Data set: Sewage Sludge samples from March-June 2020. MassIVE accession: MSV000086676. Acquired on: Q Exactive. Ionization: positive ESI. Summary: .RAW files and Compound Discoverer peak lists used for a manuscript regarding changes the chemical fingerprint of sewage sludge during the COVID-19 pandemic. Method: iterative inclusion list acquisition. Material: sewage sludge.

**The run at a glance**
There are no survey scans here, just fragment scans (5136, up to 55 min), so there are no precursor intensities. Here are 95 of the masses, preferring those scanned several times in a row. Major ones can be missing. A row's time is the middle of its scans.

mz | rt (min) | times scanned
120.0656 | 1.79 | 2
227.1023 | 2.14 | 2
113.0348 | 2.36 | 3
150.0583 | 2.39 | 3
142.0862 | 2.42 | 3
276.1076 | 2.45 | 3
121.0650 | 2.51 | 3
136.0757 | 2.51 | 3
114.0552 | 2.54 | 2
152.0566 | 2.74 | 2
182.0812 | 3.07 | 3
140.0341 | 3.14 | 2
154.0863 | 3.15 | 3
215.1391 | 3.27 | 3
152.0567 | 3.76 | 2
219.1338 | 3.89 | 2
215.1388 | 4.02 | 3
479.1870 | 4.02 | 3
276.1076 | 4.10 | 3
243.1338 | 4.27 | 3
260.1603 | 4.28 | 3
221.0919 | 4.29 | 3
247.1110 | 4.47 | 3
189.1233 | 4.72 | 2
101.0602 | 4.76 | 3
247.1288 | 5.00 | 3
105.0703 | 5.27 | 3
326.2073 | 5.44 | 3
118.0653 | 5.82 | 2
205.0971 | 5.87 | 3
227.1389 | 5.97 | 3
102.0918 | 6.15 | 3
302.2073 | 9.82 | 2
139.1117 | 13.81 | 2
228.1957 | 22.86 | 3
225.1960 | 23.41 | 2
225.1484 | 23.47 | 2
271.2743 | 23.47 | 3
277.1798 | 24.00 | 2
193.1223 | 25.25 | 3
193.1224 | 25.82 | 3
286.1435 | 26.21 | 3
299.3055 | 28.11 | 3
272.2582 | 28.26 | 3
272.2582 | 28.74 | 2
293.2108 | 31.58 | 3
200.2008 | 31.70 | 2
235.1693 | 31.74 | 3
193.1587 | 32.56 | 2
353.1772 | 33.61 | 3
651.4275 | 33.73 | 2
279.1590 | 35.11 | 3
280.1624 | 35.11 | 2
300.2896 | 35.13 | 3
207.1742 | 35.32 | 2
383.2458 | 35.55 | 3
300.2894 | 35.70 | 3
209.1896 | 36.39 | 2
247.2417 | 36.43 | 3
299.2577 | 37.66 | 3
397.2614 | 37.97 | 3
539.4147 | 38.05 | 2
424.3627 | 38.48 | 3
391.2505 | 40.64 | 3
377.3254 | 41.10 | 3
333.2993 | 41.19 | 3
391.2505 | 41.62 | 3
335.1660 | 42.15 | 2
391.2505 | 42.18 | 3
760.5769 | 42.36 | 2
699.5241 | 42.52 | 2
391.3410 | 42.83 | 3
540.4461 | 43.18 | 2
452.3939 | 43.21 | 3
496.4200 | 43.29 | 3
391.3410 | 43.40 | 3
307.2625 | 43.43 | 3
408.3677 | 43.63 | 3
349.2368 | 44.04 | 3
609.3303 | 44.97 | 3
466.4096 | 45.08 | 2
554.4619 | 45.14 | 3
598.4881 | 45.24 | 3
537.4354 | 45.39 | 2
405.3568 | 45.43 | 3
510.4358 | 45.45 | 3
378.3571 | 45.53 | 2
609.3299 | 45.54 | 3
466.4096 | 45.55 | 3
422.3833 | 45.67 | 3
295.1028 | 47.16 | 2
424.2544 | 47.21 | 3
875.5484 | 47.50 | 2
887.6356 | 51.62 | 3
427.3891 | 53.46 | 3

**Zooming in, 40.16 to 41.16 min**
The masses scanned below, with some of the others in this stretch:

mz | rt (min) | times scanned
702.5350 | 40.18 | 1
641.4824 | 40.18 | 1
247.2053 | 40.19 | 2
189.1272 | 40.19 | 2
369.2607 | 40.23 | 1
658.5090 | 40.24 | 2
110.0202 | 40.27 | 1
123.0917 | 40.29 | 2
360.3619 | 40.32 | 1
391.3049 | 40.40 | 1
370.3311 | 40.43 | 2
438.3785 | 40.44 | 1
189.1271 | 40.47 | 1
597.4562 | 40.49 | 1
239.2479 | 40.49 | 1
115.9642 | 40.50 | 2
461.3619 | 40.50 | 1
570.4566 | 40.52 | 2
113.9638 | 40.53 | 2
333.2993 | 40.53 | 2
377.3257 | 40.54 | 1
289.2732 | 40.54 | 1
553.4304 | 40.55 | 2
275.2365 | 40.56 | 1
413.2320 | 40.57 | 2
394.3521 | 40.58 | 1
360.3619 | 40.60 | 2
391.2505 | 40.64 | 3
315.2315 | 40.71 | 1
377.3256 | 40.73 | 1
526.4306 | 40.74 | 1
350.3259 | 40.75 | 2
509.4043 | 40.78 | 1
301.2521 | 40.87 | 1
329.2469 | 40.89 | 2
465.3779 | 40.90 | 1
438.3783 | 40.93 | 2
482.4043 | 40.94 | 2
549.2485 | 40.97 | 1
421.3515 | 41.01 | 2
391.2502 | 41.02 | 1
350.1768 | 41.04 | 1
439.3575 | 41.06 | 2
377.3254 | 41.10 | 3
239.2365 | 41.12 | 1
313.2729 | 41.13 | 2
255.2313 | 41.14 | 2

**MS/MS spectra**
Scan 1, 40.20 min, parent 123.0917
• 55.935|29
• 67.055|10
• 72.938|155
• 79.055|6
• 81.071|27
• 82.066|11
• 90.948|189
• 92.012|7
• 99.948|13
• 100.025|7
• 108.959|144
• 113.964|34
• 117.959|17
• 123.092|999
Ion formula probably C7H11N2+. The call may need more than this one scan.

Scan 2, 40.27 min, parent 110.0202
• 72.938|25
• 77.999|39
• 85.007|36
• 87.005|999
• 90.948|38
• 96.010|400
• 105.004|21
Likely inorganic or metal-containing ion. (p = 0.92)

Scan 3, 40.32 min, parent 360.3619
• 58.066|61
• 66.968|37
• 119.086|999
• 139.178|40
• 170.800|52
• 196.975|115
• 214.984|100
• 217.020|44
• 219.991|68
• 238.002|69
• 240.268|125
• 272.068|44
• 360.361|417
Low-mass fragments fit 119.086 C9H11+. Tentative formulas, best first: C25H46N+ 0.14.

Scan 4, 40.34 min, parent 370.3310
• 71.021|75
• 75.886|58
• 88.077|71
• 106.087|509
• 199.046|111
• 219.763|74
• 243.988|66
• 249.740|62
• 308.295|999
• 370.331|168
[M+H]+ of C22H43NO3; a weak lead is 11-(undecanoylamino)undecanoic acid, CCCCCCCCCCC(=O)NCCCCCCCCCCC(=O)O or something close to it. (p = 0.50). Likely class: Fatty Acyls. A better scan would help confirm this.
Peaks:
m/z 88.077 C4H10NO+
m/z 106.087 C4H12NO2+
m/z 308.295 C20H38NO+
m/z 370.331 C22H44NO3+ (precursor)

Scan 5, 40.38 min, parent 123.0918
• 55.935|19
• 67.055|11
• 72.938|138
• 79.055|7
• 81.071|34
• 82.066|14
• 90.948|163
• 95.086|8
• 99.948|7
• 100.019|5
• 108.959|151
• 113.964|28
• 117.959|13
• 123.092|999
Ion formula probably C7H11N2+. The call may need more than this one scan.

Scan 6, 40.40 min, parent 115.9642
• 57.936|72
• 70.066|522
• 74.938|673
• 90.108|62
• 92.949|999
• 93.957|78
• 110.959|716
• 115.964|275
Likely inorganic or metal-containing ion. (p = 0.80)

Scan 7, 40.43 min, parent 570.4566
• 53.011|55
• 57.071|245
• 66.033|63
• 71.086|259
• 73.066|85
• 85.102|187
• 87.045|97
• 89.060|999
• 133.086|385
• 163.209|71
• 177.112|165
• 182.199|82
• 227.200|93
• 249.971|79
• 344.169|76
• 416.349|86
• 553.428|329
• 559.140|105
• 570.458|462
[M+NH4]+ of C29H60O9; a weak lead is CCCCCCCCCCCCCOCCOCCOCCOCCOCCOCCOCCOCCO or something close to it. (p = 0.52).
Peaks:
m/z 57.071 C4H9+
m/z 71.086 C5H11+
m/z 73.066 C4H9O+
m/z 85.102 C6H13+
m/z 87.045 C4H7O2+
m/z 89.060 C4H9O2+
m/z 133.086 C6H13O3+
m/z 177.112 C8H17O4+
m/z 570.458 C29H64NO9+ (precursor)

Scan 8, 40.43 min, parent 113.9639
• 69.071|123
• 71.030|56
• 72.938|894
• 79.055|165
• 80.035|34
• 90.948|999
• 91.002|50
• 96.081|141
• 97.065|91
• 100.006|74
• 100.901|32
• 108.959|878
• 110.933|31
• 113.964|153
Reads as iron adduct ion (FeC2H4NO+). (p = 0.97)

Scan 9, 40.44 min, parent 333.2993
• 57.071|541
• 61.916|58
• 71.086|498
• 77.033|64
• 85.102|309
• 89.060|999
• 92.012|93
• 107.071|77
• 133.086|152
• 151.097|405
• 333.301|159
[M+H]+ of C19H40O4; a weak lead is 2-[2-(2-tridecoxyethoxy)ethoxy]ethanol, CCCCCCCCCCCCCOCCOCCOCCO or something close to it. (p = 0.64). Likely class: Organooxygen compounds.
Peaks:
m/z 57.071 C4H9+
m/z 71.086 C5H11+
m/z 85.102 C6H13+
m/z 107.071 C4H11O3+
m/z 151.097 C6H15O4+
m/z 333.301 C19H41O4+ (precursor)

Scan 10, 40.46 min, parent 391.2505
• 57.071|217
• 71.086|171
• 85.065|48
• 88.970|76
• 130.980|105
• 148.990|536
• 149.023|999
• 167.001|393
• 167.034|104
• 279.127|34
Ion formula probably C20H39O5S+. Another ion of the same compound would help confirm this. (p = 0.68).
Peaks:
m/z 57.071 C4H9+
m/z 71.086 C5H11+
m/z 85.065 C5H9O+
m/z 88.970 C2HO2S+
m/z 130.980 C4H3O3S+
m/z 148.990 C4H5O4S+
m/z 167.001 C4H7O5S+

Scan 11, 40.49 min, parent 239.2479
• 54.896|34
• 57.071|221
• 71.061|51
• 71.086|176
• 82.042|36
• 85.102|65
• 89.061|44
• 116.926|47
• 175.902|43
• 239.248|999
Likely formula C15H30N2 ([M+H]+, ion C15H31N2+). (p = 0.93). Likely class: Organonitrogen compounds.
Candidates for C15H30N2 [M+H]+, with the chance of each:
3-(dodecylamino)propanenitrile, CCCCCCCCCCCCNCCC#N, p=18%
other, p=82%
Peaks:
m/z 57.071 C4H9+
m/z 71.061 C3H7N2+
m/z 71.086 C5H11+
m/z 85.102 C6H13+
m/z 239.248 C15H31N2+ (precursor)

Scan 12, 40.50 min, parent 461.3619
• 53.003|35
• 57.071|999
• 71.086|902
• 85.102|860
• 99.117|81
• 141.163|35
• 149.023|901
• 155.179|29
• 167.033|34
[M+H]+ of C29H48O4; a weak lead is CC(C)CCCCCCCCOC(=O)c1ccccc1C(=O)OCCCCCCCC(C)C or something close to it. (p = 0.51). Likely class: Benzene and substituted derivatives.
Candidates for C29H48O4 [M+H]+, with the chance of each:
CC(C)CCCCCCCCOC(=O)c1ccccc1C(=O)OCCCCCCCC(C)C, p=16%
1-O-decyl 2-O-undecyl benzene-1,2-dicarboxylate, CCCCCCCCCCCOC(=O)c1ccccc1C(=O)OCCCCCCCCCC, p=8%
CC(C)CCCCCCCCCCOC(=O)c1ccccc1C(=O)OCCCCCC(C)C, p=5%
1-O-decyl 2-O-(9-methyldecyl) benzene-1,2-dicarboxylate, CCCCCCCCCCOC(=O)c1ccccc1C(=O)OCCCCCCCCC(C)C, p=4%
2-O-(8-methylnonyl) 1-O-undecyl benzene-1,2-dicarboxylate, CCCCCCCCCCCOC(=O)c1ccccc1C(=O)OCCCCCCCC(C)C, p=3%
other, p=64%
Peaks:
m/z 57.071 C4H9+
m/z 71.086 C5H11+
m/z 85.102 C6H13+
m/z 99.117 C7H15+
m/z 149.023 C8H5O3+

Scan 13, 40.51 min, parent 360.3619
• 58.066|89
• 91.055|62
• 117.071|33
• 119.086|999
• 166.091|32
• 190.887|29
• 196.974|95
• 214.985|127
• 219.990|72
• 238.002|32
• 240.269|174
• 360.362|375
[M]+ of C25H46N; a weak lead is (4-ethylphenyl)methyl-dimethyl-tetradecylazanium, CCCCCCCCCCCCCC[N+](C)(C)Cc1ccc(CC)cc1 or something close to it. (p = 0.59). Likely class: Benzene and substituted derivatives.
Peaks:
m/z 58.066 C3H8N+
m/z 91.055 C7H7+
m/z 119.086 C9H11+
m/z 240.269 C16H34N+
m/z 360.362 C25H46N+ (precursor)

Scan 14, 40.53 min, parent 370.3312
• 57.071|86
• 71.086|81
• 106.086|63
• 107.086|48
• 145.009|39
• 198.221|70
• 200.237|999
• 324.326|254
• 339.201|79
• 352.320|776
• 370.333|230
Likely formula C22H43NO3 ([M+H]+, ion C22H44NO3+).

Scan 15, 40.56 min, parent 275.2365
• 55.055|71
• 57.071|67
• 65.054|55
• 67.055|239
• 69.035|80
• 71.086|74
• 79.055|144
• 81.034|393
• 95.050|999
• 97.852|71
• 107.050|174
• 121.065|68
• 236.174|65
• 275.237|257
Composition C19H31O+; not identified further. (p = 0.99).
Peaks:
m/z 55.055 C4H7+
m/z 57.071 C4H9+
m/z 67.055 C5H7+
m/z 69.035 C4H5O+
m/z 71.086 C5H11+
m/z 79.055 C6H7+
m/z 81.034 C5H5O+
m/z 95.050 C6H7O+
m/z 107.050 C7H7O+
m/z 121.065 C8H9O+
m/z 275.237 C19H31O+ (precursor)

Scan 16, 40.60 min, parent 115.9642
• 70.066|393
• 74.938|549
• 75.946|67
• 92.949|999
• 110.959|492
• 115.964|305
Likely inorganic or metal-containing ion. (p = 0.80)

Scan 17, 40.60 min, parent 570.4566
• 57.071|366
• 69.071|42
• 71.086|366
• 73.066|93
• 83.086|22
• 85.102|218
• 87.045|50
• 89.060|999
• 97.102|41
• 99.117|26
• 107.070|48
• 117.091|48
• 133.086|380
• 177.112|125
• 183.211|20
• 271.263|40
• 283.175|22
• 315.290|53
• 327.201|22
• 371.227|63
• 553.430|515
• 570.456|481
Likely formula C29H60O9 ([M+NH4]+, ion C29H64NO9+). (p = 0.96). Likely class: Organooxygen compounds.
Candidates for C29H60O9 [M+NH4]+, with the chance of each:
CCCCCCCCCCCCCOCCOCCOCCOCCOCCOCCOCCOCCO, p=22%
CCCCCCCCCCCC(C)OCCOCCOCCOCCOCCOCCOCCOCCO, p=15%
other, p=63%
Peaks:
m/z 57.071 C4H9+
m/z 69.071 C5H9+
m/z 71.086 C5H11+
m/z 73.066 C4H9O+
m/z 85.102 C6H13+
m/z 87.045 C4H7O2+
m/z 89.060 C4H9O2+
m/z 97.102 C7H13+
m/z 107.070 C4H11O3+
m/z 117.091 C6H13O2+
m/z 133.086 C6H13O3+
m/z 177.112 C8H17O4+
m/z 271.263 C17H35O2+
m/z 570.456 C29H64NO9+ (precursor)

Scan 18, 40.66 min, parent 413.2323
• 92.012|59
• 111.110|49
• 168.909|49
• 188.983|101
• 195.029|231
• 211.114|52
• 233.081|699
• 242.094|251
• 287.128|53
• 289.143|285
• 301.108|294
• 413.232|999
Ion formula probably C20H38NaO5S+. A better scan would help confirm this.

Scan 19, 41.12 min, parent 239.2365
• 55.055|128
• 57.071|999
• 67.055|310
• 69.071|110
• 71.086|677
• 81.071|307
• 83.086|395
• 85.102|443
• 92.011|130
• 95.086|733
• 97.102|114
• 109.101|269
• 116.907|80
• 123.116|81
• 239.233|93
Composition C16H31O+; not identified further. (p = 1.00). Likely class: Fatty Acyls.
Peaks:
m/z 55.055 C4H7+
m/z 57.071 C4H9+
m/z 67.055 C5H7+
m/z 69.071 C5H9+
m/z 71.086 C5H11+
m/z 81.071 C6H9+
m/z 83.086 C6H11+
m/z 85.102 C6H13+
m/z 95.086 C7H11+
m/z 97.102 C7H13+
m/z 109.101 C8H13+
m/z 123.116 C9H15+

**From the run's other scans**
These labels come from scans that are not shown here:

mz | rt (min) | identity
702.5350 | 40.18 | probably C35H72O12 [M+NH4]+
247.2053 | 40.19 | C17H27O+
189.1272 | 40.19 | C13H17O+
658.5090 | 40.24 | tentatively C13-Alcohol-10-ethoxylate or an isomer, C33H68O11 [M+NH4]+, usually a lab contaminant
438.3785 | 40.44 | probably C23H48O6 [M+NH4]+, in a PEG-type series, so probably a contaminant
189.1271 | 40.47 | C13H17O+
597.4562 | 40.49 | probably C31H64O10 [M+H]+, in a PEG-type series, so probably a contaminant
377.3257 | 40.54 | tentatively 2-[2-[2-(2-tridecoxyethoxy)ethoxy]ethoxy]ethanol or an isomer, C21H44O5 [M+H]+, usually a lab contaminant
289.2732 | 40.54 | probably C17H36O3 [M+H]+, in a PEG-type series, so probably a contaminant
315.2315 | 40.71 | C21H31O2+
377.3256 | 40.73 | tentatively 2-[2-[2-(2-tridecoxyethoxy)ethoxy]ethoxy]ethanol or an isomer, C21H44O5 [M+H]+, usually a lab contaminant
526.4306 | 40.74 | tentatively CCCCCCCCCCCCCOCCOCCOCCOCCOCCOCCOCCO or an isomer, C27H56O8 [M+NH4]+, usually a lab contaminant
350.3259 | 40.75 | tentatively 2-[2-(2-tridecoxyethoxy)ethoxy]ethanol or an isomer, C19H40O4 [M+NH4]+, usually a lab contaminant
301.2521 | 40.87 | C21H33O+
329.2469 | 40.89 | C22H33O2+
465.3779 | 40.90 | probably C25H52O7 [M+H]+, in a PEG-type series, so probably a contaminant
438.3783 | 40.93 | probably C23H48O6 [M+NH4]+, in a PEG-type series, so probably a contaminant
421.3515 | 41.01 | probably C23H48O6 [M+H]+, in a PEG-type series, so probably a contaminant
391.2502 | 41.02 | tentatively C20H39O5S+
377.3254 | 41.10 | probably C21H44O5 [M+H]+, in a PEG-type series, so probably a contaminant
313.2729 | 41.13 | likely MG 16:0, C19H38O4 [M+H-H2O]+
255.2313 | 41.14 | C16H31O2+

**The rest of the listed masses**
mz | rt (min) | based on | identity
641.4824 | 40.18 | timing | probably [M+H]+ of the molecule that gives 658.5090 (tentatively C13-Alcohol-10-ethoxylate or an isomer), usually a lab contaminant
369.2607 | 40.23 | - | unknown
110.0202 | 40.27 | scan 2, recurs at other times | probably an inorganic or metal-containing ion (perhaps background, or a peak's tail)
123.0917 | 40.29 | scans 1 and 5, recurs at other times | tentatively C7H11N2+ (perhaps background, or a peak's tail)
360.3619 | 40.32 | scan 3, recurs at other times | unknown (perhaps background, or a peak's tail)
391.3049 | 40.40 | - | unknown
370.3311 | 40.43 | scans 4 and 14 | tentatively 11-(undecanoylamino)undecanoic acid or an isomer, C22H43NO3 [M+H]+, usually a lab contaminant
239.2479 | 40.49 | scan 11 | probably C15H30N2 [M+H]+
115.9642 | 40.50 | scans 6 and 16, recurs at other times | probably an inorganic or metal-containing ion (perhaps background, or a peak's tail)
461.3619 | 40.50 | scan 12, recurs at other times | tentatively CC(C)CCCCCCCCOC(=O)c1ccccc1C(=O)OCCCCCCCC(C)C or an isomer, C29H48O4 [M+H]+, usually a lab contaminant (perhaps background, or a peak's tail)
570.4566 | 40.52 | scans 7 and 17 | tentatively CCCCCCCCCCCCCOCCOCCOCCOCCOCCOCCOCCOCCO or an isomer, C29H60O9 [M+NH4]+, usually a lab contaminant
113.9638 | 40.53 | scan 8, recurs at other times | probably an iron adduct ion (perhaps background, or a peak's tail)
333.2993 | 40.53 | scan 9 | tentatively 2-[2-(2-tridecoxyethoxy)ethoxy]ethanol or an isomer, C19H40O4 [M+H]+, usually a lab contaminant
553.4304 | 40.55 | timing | probably [M+H]+ of the molecule that gives 570.4566 (tentatively CCCCCCCCCCCCCOCCOCCOCCOCCOCCOCCOCCOCCO or an isomer), usually a lab contaminant
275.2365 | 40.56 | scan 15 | C19H31O+
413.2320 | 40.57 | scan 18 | tentatively C20H38NaO5S+
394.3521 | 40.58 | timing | probably [M+NH4]+ of the molecule that gives 377.3257 (C21H44O5), usually a lab contaminant
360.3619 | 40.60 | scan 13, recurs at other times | tentatively (4-ethylphenyl)methyl-dimethyl-tetradecylazanium or an isomer, C25H46N [M]+, usually a lab contaminant (perhaps background, or a peak's tail)
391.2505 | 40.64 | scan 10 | tentatively C20H39O5S+
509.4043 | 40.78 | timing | probably [M+H]+ of the molecule that gives 526.4306 (tentatively CCCCCCCCCCCCCOCCOCCOCCOCCOCCOCCOCCO or an isomer), usually a lab contaminant
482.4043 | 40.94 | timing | probably [M+NH4]+ of the molecule that gives 465.3779 (C25H52O7), in a PEG-type series, so probably a contaminant
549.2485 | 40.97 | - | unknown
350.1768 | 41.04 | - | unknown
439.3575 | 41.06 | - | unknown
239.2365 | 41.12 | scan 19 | C16H31O+

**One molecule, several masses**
- At 40.24 min, 2 masses probably come from one molecule, tentatively C13-Alcohol-10-ethoxylate or an isomer (C33H68O11), usually a lab contaminant: 658.5090 [M+NH4]+ and 641.4824 [M+H]+.
- At 40.52 min, 2 masses probably come from one molecule, tentatively CCCCCCCCCCCCCOCCOCCOCCOCCOCCOCCOCCOCCO or an isomer (C29H60O9), usually a lab contaminant: 570.4566 [M+NH4]+ and 553.4304 [M+H]+.
- At 40.54 min, 2 masses probably come from one molecule, tentatively 2-[2-[2-(2-tridecoxyethoxy)ethoxy]ethoxy]ethanol or an isomer (C21H44O5), usually a lab contaminant: 377.3257 [M+H]+ and 394.3521 [M+NH4]+.
- At 40.74 min, 2 masses probably come from one molecule, tentatively CCCCCCCCCCCCCOCCOCCOCCOCCOCCOCCOCCO or an isomer (C27H56O8), usually a lab contaminant: 526.4306 [M+NH4]+ and 509.4043 [M+H]+.
- At 40.90 min, 2 masses probably come from one molecule, C25H52O7, in a PEG-type series, so probably a contaminant: 465.3779 [M+H]+ and 482.4043 [M+NH4]+.